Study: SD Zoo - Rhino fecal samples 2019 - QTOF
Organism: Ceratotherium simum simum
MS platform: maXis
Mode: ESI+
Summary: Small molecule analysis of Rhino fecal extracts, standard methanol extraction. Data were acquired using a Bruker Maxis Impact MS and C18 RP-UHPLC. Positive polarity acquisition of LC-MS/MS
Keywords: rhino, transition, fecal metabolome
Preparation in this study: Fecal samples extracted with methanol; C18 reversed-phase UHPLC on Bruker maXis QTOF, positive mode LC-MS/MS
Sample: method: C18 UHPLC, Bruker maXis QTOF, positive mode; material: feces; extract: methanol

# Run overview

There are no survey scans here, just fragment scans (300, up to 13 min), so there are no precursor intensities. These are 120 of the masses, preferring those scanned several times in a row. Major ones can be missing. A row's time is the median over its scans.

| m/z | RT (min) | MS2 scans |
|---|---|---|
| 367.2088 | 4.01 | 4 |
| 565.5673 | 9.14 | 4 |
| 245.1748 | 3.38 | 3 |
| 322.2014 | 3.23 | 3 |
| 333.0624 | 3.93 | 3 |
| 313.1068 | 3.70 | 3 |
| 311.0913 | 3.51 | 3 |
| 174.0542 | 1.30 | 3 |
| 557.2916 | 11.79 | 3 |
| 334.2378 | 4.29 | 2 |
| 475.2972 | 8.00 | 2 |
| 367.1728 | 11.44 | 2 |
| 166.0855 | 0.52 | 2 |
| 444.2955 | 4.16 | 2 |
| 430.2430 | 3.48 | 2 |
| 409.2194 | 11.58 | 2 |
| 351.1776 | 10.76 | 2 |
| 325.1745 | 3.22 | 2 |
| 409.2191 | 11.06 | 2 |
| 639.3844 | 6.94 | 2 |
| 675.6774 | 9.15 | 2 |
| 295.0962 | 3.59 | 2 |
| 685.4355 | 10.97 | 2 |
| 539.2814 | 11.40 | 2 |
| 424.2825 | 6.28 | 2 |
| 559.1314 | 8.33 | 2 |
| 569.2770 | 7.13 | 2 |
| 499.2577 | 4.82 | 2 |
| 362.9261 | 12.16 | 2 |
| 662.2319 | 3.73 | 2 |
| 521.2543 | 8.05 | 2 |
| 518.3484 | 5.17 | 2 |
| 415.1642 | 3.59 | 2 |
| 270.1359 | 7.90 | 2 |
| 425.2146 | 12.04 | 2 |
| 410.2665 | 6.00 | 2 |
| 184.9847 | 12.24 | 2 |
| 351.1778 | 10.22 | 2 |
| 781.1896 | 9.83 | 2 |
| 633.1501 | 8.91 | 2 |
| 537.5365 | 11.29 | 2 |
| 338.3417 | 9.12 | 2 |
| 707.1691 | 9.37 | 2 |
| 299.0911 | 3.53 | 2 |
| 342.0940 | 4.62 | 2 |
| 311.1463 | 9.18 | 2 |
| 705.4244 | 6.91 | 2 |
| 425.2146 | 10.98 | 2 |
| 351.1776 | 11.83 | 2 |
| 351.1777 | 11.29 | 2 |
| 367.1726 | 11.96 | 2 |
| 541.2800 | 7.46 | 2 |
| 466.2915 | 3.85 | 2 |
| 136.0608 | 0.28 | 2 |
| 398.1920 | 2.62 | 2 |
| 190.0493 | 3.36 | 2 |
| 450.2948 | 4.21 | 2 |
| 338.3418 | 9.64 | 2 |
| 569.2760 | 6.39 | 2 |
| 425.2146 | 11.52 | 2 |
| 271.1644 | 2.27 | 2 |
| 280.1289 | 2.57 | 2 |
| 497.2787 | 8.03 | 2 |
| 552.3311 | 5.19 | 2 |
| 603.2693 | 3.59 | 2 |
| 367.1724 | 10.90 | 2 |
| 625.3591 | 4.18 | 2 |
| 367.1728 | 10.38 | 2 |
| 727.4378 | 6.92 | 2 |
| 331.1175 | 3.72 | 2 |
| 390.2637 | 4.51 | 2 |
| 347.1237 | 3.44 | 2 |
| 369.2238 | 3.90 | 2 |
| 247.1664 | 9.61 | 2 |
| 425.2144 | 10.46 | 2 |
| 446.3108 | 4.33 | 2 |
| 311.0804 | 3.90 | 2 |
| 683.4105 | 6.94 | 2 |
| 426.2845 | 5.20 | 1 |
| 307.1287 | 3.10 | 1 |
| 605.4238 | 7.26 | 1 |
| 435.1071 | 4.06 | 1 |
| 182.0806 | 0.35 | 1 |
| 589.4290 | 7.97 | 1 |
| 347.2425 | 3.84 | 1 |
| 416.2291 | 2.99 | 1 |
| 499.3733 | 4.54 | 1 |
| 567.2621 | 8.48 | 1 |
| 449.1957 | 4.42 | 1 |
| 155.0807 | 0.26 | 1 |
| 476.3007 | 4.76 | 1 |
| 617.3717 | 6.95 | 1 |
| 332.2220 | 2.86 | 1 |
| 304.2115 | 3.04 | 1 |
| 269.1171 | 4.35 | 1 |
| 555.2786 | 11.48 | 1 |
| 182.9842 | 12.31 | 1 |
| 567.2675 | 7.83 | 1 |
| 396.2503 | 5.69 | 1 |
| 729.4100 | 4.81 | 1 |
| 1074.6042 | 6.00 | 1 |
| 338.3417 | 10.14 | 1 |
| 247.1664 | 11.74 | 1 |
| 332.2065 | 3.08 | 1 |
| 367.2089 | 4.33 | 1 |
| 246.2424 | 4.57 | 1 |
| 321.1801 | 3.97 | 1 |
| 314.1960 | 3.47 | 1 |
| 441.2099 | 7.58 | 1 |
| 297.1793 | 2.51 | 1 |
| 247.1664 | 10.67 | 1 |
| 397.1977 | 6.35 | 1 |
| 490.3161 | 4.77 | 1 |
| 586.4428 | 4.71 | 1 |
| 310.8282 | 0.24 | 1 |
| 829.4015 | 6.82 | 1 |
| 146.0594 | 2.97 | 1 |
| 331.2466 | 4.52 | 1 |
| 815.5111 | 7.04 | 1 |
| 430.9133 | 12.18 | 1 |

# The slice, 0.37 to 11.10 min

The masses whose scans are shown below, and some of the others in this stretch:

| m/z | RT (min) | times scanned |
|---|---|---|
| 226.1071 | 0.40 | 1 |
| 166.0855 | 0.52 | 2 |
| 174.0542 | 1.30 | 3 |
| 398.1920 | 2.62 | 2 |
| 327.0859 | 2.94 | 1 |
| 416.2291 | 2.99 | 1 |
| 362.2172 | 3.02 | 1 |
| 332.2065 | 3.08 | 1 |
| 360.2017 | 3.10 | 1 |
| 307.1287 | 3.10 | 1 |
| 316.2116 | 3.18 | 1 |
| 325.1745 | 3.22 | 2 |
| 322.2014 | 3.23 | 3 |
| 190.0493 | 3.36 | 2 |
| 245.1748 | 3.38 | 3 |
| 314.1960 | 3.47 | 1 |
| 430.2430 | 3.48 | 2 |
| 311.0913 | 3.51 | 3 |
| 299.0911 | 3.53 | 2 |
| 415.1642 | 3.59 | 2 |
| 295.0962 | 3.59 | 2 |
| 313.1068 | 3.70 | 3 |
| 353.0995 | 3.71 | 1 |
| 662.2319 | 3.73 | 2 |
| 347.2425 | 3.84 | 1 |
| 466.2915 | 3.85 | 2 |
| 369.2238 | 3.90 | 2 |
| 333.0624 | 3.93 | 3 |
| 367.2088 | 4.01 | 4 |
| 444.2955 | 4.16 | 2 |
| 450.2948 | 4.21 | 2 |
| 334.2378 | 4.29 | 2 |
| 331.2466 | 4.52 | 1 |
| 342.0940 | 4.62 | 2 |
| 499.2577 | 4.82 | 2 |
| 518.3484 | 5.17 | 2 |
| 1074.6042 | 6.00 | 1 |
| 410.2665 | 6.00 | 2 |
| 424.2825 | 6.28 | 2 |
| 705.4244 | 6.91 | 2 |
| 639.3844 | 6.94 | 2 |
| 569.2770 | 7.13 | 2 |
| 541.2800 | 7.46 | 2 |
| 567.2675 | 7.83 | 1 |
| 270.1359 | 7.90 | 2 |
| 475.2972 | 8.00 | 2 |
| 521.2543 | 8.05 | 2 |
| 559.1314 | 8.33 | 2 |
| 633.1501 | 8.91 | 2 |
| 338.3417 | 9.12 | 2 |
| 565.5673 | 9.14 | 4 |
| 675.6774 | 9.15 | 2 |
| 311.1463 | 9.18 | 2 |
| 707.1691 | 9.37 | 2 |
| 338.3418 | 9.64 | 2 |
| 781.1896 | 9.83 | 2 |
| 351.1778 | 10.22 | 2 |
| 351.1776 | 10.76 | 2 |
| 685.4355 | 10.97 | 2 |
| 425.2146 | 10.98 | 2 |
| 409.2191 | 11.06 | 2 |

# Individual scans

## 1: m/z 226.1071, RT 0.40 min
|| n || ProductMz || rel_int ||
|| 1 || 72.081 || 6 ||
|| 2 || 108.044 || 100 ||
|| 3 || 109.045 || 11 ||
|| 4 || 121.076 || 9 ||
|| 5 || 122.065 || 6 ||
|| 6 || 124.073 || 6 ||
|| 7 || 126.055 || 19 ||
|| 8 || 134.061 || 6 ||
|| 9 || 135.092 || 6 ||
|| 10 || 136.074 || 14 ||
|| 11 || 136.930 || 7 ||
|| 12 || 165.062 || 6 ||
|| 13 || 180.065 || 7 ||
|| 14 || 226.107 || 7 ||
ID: Ion C11H16NO4+, likely [M+H]+ of C11H15NO4; structure open. Estimated probability 0.80.
Peak formulas, by exact mass: 226.107: C11H16NO4+ (precursor); 180.065: C9H10NO3+ (C2H6O lost); 136.074: C8H10NO+ (C3H6O3 lost); 126.055: C6H8NO2+; 124.073: C7H10NO+; 108.044: C6H6NO+; 72.081: C4H10N+

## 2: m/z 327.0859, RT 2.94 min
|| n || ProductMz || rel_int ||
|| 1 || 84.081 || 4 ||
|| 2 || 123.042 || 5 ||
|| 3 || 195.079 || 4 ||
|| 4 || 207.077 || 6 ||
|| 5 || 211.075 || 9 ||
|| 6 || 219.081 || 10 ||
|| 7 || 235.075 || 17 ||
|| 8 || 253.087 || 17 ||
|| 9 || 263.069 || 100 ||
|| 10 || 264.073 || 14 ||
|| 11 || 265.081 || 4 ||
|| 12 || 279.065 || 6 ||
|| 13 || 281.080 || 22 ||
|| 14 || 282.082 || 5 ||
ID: Ion C18H15O6+, likely [M+H]+ of C18H14O6; structure open. Estimated probability 0.84.
Peak formulas, by exact mass: 281.080: C17H13O4+ (CH2O2 lost); 279.065: C17H11O4+ (CH4O2 lost); 263.069: C17H11O3+ (CH2O2 + H2O lost); 235.075: C16H11O2+ (C2H4O4 lost); 211.075: C14H11O2+; 195.079: C14H11O+; 123.042: C7H7O2+

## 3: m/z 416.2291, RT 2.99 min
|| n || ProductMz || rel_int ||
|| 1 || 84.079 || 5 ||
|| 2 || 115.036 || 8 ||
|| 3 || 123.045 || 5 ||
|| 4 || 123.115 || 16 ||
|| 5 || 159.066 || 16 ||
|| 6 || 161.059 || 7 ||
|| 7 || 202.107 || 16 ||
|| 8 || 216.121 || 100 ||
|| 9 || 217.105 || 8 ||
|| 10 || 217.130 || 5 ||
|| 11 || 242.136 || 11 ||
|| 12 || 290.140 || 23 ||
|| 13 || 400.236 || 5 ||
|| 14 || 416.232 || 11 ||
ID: Ion C20H34NO8+, likely [M+H]+ of C20H33NO8; structure open. This scan alone may not settle the call. Estimated probability 0.73.
Peak formulas, by exact mass: 242.136: C12H20NO4+; 217.105: C10H17O5+; 216.121: C10H18NO4+; 202.107: C9H16NO4+; 161.059: C10H9O2+; 123.115: C9H15+
Possible structures for C20H33NO8 [M+H]+ (probability): COC(=O)CCC(=O)OCCN1C(C)(C)CC(OC(=O)CCC(=O)O)CC1(C)C (in silico) (0.10); not listed (0.90)

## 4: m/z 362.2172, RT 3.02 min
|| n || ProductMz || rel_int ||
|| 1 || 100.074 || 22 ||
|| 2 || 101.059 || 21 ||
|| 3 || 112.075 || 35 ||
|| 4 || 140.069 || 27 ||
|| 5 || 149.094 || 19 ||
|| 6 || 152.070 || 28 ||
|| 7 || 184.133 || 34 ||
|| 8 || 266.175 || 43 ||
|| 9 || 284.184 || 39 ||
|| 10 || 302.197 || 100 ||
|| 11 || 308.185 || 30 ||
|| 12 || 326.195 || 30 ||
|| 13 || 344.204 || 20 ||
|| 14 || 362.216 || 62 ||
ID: Ion C17H32NO7+, likely [M+H]+ of C17H31NO7; structure open. Estimated probability 0.96.
Peak formulas, by exact mass: 362.216: C17H32NO7+ (precursor); 344.204: C17H30NO6+ (H2O lost); 326.195: C17H28NO5+ (2 H2O lost); 308.185: C17H26NO4+ (3 H2O lost); 284.184: C15H26NO4+ (C2H6O3 lost); 266.175: C15H24NO3+; 184.133: C10H18NO2+; 152.070: C8H10NO2+; 149.094: C10H13O+; 140.069: C7H10NO2+; 112.075: C6H10NO+; 101.059: C5H9O2+; 100.074: C5H10NO+

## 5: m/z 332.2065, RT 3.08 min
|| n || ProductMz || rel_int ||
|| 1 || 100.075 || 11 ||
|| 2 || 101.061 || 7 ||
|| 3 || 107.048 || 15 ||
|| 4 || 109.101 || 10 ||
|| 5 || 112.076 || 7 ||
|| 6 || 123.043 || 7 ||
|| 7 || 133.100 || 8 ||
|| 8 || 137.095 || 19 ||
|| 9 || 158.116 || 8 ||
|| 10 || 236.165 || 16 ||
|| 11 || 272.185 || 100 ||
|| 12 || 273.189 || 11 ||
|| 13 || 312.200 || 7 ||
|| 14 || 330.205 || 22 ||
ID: Ion C16H30NO6+, likely [M+H]+ of C16H29NO6; structure open. Estimated probability 0.74.
Peak formulas, by exact mass: 272.185: C14H26NO4+ (C2H4O2 lost); 158.116: C8H16NO2+; 137.095: C9H13O+; 133.100: C10H13+; 123.043: C7H7O2+; 109.101: C8H13+; 107.048: C7H7O+; 100.075: C5H10NO+

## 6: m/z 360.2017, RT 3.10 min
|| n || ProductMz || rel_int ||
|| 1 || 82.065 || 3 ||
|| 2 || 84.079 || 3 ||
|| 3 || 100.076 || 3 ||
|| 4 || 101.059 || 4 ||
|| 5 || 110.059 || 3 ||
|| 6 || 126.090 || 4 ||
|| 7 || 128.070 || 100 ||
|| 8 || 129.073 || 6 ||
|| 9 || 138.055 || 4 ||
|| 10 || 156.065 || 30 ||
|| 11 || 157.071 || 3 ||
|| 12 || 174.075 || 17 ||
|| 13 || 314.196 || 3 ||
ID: Ion C17H30NO7+, likely [M+H]+ of C17H29NO7; structure open. Estimated probability 0.88. Likely class: Carboxylic acids and derivatives.
Peak formulas, by exact mass: 174.075: C7H12NO4+; 156.065: C7H10NO3+; 128.070: C6H10NO2+; 126.090: C7H12NO+

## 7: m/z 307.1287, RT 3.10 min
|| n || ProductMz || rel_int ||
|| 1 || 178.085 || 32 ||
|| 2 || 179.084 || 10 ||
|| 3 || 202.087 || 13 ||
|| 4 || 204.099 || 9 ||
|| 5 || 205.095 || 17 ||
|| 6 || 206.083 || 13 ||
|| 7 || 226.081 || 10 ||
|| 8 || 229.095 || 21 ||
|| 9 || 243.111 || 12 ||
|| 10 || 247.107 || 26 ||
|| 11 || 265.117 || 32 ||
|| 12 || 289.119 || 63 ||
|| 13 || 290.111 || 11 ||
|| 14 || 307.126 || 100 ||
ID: Ion formula C15H19N2O5+; adduct and structure open. Estimated probability 0.98.
Peak formulas, by exact mass: 307.126: C15H19N2O5+ (precursor); 265.117: C13H17N2O4+ (C2H2O lost); 247.107: C13H15N2O3+ (C2H4O2 lost); 243.111: C14H15N2O2+ (CH2O2 + H2O lost); 229.095: C13H13N2O2+ (C2H6O3 lost); 205.095: C11H13N2O2+; 204.099: C12H14NO2+; 179.084: C14H11+; 178.085: C10H12NO2+

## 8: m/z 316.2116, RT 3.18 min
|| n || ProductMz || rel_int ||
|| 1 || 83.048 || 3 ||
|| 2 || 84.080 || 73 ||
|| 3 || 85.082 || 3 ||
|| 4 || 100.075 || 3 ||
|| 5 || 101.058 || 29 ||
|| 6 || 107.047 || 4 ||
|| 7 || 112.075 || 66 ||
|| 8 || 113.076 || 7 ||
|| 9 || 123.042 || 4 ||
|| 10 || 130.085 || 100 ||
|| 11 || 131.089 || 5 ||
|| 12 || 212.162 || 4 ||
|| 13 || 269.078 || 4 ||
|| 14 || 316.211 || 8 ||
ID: Ion C16H30NO5+, likely [M+H]+ of C16H29NO5; structure open. Estimated probability 0.70.
Peak formulas, by exact mass: 316.211: C16H30NO5+ (precursor); 212.162: C12H22NO2+; 130.085: C6H12NO2+; 112.075: C6H10NO+; 101.058: C5H9O2+; 84.080: C5H10N+

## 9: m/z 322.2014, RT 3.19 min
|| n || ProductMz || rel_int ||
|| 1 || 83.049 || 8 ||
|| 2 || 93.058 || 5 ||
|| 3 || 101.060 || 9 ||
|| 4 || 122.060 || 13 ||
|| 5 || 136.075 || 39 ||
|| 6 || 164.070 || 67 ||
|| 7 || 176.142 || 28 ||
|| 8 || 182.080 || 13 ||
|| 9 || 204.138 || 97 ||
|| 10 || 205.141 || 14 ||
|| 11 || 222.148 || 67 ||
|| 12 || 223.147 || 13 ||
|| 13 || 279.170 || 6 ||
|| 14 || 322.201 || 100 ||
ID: Ion formula probably C18H28NO4+. Estimated probability 0.66.
Peak formulas, by exact mass: 322.201: C18H28NO4+ (precursor); 223.147: C17H19+; 222.148: C13H20NO2+; 204.138: C13H18NO+; 182.080: C9H12NO3+; 176.142: C12H18N+; 164.070: C9H10NO2+; 136.075: C8H10NO+; 122.060: C7H8NO+; 101.060: C5H9O2+; 83.049: C5H7O+
Possible structures for C18H27NO4 [M+H]+ (probability): CCCCCCC1=CC(=NOC(=O)CCCOC)C(C)=CC1=O (0.12); not listed (0.88)

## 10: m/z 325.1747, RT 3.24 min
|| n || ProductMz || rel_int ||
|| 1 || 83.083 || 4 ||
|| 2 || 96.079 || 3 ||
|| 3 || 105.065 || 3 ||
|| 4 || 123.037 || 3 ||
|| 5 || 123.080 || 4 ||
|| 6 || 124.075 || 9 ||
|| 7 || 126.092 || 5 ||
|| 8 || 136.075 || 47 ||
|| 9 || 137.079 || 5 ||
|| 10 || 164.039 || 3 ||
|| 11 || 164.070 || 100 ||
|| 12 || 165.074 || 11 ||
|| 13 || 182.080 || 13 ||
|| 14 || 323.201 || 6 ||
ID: Ion formula probably C16H25N2O5+. This scan alone may not settle the call. Estimated probability 0.66.
Peak formulas, by exact mass: 182.080: C9H12NO3+; 164.070: C9H10NO2+; 136.075: C8H10NO+; 124.075: C7H10NO+

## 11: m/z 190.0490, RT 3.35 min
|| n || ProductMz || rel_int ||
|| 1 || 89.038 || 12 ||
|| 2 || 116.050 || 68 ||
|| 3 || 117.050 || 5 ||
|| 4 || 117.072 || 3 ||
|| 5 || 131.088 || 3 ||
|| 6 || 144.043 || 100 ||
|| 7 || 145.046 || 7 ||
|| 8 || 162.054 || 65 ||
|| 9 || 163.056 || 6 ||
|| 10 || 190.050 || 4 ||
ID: [M+H]+ of C10H7NO3; a weak lead is Kynurenic acid, O=C(O)c1cc(=O)c2ccccc2[nH]1 or something close to it. Estimated probability 0.52. Likely class: Quinolines and derivatives.
Peak formulas, by exact mass: 190.050: C10H8NO3+ (precursor); 162.054: C9H8NO2+ (CO lost); 144.043: C9H6NO+ (CH2O2 lost); 116.050: C8H6N+ (C2H2O3 lost); 89.038: C7H5+
Possible structures for C10H7NO3 [M+H]+ (probability): Kynurenic acid, O=C(O)c1cc(=O)c2ccccc2[nH]1 (0.48); 8-hydroxy-2-quinolinecarboxylic acid, O=C(O)c1ccc2cccc(O)c2n1 (0.05); not listed (0.47)

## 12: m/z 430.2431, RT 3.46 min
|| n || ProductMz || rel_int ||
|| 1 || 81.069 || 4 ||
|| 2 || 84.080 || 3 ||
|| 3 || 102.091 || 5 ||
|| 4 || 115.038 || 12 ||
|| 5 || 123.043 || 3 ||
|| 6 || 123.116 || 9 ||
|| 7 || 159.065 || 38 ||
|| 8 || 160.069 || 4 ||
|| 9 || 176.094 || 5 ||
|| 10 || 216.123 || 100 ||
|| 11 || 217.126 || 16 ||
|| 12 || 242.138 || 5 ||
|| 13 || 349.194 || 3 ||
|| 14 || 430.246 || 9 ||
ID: [M+H]+ of C21H35NO8, probably COC(=O)CCC(=O)OCCN1C(C)(C)CC(OC(=O)CCC(=O)OC)CC1(C)C. Estimated probability 0.78. Likely class: Carboxylic acids and derivatives.
Peak formulas, by exact mass: 242.138: C12H20NO4+; 216.123: C10H18NO4+; 159.065: C7H11O4+ (piece *CCOC(=O)CCC(=O)OC); 123.116: C9H15+; 115.038: C5H7O3+ (piece *C(=O)CCC(=O)OC); 102.091: C5H12NO+
Possible structures for C21H35NO8 [M+H]+ (probability): COC(=O)CCC(=O)OCCN1C(C)(C)CC(OC(=O)CCC(=O)OC)CC1(C)C (0.78); not listed (0.22)

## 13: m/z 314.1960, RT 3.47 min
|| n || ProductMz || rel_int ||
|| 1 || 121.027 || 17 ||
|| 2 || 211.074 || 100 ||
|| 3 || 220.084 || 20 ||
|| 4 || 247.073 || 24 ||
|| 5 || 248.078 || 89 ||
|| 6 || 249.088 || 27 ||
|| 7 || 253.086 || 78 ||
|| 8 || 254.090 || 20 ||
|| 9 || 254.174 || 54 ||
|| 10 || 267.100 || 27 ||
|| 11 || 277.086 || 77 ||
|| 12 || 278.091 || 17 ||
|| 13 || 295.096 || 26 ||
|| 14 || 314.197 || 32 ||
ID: Precursor loses C2H4O2 to 254.174.

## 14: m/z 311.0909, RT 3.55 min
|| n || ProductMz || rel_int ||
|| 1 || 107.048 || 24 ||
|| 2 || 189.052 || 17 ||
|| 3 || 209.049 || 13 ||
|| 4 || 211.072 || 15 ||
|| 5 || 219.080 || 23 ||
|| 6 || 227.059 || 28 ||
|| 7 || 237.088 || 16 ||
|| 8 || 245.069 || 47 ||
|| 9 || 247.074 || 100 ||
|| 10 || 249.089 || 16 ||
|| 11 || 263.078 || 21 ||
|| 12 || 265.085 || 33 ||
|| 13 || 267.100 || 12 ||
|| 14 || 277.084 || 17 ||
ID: Ion C18H15O5+, likely [M+H]+ of C18H14O5; structure open. Estimated probability 0.74.
Peak formulas, by exact mass: 267.100: C17H15O3+ (CO2 lost); 265.085: C17H13O3+ (CH2O2 lost); 249.089: C17H13O2+ (CH2O3 lost); 247.074: C17H11O2+ (CH2O2 + H2O lost); 237.088: C16H13O2+ (C2H2O3 lost); 219.080: C16H11O+ (C2H4O4 lost); 189.052: C11H9O3+; 107.048: C7H7O+

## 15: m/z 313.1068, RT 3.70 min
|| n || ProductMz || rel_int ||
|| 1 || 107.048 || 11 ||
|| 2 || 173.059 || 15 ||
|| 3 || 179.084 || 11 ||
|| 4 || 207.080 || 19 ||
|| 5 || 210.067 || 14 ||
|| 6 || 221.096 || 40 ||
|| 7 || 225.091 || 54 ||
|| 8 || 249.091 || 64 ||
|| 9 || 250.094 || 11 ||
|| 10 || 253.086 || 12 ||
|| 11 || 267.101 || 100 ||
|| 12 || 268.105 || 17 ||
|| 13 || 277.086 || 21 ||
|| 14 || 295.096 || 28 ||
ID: Ion C18H17O5+, likely [M+H]+ of C18H16O5; structure open. Estimated probability 0.90.
Peak formulas, by exact mass: 295.096: C18H15O4+ (H2O lost); 277.086: C18H13O3+ (2 H2O lost); 267.101: C17H15O3+ (CH2O2 lost); 249.091: C17H13O2+ (CH2O2 + H2O lost); 225.091: C15H13O2+ (C3H4O3 lost); 221.096: C16H13O+ (C2H4O4 lost); 207.080: C15H11O+; 179.084: C14H11+; 173.059: C11H9O2+; 107.048: C7H7O+

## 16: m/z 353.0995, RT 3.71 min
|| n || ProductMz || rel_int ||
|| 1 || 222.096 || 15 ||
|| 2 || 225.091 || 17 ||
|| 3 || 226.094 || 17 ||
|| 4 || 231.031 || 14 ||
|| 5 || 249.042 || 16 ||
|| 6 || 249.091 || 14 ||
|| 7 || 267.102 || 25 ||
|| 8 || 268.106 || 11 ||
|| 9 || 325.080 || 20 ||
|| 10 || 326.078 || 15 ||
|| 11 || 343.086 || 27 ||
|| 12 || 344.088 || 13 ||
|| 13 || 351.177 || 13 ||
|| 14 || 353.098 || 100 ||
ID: No annotation.

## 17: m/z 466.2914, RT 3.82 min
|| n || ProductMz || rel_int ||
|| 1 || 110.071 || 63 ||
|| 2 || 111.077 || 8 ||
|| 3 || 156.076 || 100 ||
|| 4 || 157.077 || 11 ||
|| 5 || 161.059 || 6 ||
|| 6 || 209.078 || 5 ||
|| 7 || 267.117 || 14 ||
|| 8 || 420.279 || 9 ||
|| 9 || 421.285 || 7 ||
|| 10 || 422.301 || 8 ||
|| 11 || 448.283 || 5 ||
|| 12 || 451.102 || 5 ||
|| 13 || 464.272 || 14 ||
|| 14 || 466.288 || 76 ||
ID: Ion formula probably C24H40N3O6+. Estimated probability 0.62.
Peak formulas, by exact mass: 466.288: C24H40N3O6+ (precursor); 422.301: C23H40N3O4+ (CO2 lost); 420.279: C23H38N3O4+ (CH2O2 lost); 209.078: C11H13O4+; 161.059: C10H9O2+; 156.076: C6H10N3O2+; 110.071: C5H8N3+

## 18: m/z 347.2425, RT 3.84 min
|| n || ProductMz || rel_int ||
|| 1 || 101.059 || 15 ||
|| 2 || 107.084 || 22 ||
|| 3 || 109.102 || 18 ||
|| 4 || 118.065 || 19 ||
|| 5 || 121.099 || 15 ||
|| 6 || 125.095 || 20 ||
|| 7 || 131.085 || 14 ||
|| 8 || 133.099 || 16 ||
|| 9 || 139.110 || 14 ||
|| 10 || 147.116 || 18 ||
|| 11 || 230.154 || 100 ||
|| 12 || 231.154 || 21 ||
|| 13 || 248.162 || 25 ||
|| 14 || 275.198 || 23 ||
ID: Ion formula probably C18H35O6+. This scan alone may not settle the call.

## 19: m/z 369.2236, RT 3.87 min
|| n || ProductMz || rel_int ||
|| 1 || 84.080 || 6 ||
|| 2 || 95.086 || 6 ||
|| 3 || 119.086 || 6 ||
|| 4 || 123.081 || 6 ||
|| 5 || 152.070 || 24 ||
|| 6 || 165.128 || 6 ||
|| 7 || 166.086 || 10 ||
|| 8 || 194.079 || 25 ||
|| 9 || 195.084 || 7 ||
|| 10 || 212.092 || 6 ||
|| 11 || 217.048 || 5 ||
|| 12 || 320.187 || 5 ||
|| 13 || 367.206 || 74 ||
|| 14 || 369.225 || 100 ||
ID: Ion formula probably C18H34NaO6+. This scan alone may not settle the call.

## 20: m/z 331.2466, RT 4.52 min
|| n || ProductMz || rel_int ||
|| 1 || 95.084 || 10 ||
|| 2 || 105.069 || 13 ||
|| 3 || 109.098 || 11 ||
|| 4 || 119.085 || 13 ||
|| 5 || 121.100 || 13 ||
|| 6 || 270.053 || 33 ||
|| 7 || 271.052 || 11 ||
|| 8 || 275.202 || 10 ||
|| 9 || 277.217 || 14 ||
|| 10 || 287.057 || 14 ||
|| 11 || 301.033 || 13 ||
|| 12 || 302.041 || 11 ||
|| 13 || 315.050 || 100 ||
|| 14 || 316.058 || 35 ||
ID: Ion formula probably C18H35O5+. Much of the strong signal is not assigned to this ion.

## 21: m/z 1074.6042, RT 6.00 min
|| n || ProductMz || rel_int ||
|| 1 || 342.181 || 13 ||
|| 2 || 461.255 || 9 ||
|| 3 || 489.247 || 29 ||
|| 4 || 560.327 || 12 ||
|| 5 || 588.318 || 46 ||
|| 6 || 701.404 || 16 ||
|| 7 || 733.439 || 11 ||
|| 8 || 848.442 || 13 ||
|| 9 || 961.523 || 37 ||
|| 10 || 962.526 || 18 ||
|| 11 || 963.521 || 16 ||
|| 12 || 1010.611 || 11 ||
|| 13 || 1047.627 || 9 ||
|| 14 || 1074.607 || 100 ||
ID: Ion C56H84N9O10S+, likely [M+H]+ of C56H83N9O10S; structure open. Estimated probability 0.92. Likely class: Carboxylic acids and derivatives.
Possible structures for C56H83N9O10S [M+H]+ (probability): CCC(C)C1N=C(O)C(CC(C)C)N=C(O)C(CC[S+](C)[O-])N=C(O)C(C(C)CC)N=C(O)C(C(C)C)N=C(O)C(Cc2ccccc2)N=C(O)C(Cc2ccccc2)N=C(O)C2CCCN2C(=O)C2CCCN2C1=O (0.49); Cyclolinopeptide C, CCC(C)C1NC(=O)C(CC[S+](C)[O-])NC(=O)C(C(C)CC)NC(=O)C(C(C)C)NC(=O)C(Cc2ccccc2)NC(=O)C(Cc2ccccc2)NC(=O)C2CCCN2C(=O)C2CCCN2C(=O)C(C(C)CC)NC1=O (0.18); not listed (0.33)

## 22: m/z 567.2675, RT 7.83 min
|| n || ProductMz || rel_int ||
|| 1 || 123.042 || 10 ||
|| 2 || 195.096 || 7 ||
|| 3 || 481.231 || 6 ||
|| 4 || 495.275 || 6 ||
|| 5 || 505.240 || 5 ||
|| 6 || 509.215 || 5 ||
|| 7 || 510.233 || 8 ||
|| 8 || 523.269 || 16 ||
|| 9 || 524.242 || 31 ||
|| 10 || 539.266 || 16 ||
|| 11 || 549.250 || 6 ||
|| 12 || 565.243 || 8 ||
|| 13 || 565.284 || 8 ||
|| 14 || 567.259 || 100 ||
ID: Precursor loses H2O to 549.250, CO to 539.266.

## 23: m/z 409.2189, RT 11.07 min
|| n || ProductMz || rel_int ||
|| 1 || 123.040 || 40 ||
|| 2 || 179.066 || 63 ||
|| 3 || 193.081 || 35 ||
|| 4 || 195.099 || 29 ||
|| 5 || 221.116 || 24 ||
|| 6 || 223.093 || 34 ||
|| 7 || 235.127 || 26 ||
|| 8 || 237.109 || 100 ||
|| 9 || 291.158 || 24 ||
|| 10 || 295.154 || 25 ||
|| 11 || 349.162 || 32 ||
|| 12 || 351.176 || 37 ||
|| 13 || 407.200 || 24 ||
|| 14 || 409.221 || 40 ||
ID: Ion formula probably C20H34NaO7+. The call may need more than this one scan. Estimated probability 0.52.
Peak formulas, by exact mass: 409.221: C20H34NaO7+ (precursor); 349.162: C17H26NaO6+ (C3H8O lost); 291.158: C17H23O4+; 235.127: C12H20NaO3+; 223.093: C10H16NaO4+; 221.116: C13H17O3+; 193.081: C9H14NaO3+; 179.066: C8H12NaO3+; 123.040: C5H8NaO2+

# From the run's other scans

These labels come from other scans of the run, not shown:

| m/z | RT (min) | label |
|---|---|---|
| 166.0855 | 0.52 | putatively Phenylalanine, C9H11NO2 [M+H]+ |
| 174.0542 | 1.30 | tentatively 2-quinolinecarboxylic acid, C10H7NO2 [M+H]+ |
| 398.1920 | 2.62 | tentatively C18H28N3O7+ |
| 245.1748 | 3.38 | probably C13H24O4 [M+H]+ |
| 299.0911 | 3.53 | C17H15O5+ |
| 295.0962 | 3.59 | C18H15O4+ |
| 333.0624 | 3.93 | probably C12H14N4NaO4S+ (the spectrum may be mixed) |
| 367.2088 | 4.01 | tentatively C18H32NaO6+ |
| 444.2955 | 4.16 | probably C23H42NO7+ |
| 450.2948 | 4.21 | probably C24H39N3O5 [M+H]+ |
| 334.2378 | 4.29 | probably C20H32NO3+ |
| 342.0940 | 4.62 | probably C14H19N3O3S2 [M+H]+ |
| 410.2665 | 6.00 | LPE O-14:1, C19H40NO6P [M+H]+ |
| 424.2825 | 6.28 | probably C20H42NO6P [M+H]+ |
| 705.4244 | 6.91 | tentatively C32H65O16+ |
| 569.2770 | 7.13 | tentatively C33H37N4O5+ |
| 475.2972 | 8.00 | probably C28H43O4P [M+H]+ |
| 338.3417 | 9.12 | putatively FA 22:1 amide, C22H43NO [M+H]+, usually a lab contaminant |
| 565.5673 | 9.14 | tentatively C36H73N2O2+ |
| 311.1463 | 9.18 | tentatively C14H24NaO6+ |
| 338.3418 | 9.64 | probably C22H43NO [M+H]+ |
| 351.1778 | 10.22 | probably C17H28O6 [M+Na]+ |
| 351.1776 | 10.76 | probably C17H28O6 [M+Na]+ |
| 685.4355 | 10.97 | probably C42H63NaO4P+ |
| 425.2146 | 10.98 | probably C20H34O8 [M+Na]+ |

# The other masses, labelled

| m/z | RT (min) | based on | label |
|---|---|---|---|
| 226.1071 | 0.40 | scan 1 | probably C11H15NO4 [M+H]+ |
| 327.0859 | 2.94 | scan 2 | probably C18H14O6 [M+H]+ |
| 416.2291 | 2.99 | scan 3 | probably C20H33NO8 [M+H]+ |
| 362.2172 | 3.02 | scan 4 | probably C17H31NO7 [M+H]+ |
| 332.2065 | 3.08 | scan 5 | probably C16H29NO6 [M+H]+ |
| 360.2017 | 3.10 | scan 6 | probably C17H29NO7 [M+H]+ |
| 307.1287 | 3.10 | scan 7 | C15H19N2O5+ |
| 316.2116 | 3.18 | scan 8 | probably C16H29NO5 [M+H]+ |
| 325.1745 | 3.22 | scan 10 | tentatively C16H25N2O5+ |
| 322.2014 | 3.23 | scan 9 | tentatively C18H28NO4+ |
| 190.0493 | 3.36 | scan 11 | tentatively Kynurenic acid or an isomer, C10H7NO3 [M+H]+ |
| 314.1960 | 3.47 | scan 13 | unknown |
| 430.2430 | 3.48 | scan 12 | likely COC(=O)CCC(=O)OCCN1C(C)(C)CC(OC(=O)CCC(=O)OC)CC1(C)C, C21H35NO8 [M+H]+, usually a lab contaminant |
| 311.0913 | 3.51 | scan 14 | probably C18H14O5 [M+H]+ |
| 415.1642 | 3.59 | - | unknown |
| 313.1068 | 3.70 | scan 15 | probably C18H16O5 [M+H]+ |
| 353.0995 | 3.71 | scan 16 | unknown |
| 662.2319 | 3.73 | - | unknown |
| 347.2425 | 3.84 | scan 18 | tentatively C18H35O6+ |
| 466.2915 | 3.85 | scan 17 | tentatively C24H40N3O6+ |
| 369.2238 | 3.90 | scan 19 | tentatively C18H34NaO6+ |
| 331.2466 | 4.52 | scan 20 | tentatively C18H35O5+ (the spectrum may be mixed) |
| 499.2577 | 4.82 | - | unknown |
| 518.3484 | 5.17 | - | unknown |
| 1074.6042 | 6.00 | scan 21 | probably C56H83N9O10S [M+H]+ |
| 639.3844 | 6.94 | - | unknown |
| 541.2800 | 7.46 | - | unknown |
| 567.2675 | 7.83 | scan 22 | unknown |
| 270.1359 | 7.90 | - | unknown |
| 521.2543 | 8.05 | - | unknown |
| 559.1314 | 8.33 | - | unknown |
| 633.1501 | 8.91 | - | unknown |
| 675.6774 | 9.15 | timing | probably [2M+H]+ of the molecule that gives 338.3417 (putatively FA 22:1 amide), usually a lab contaminant |
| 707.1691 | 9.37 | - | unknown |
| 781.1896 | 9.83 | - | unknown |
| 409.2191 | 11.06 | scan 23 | tentatively C20H34NaO7+ |

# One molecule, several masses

- At 9.12 min, 2 masses probably come from one molecule, putatively FA 22:1 amide (C22H43NO), usually a lab contaminant: 338.3417 [M+H]+ and 675.6774 [2M+H]+.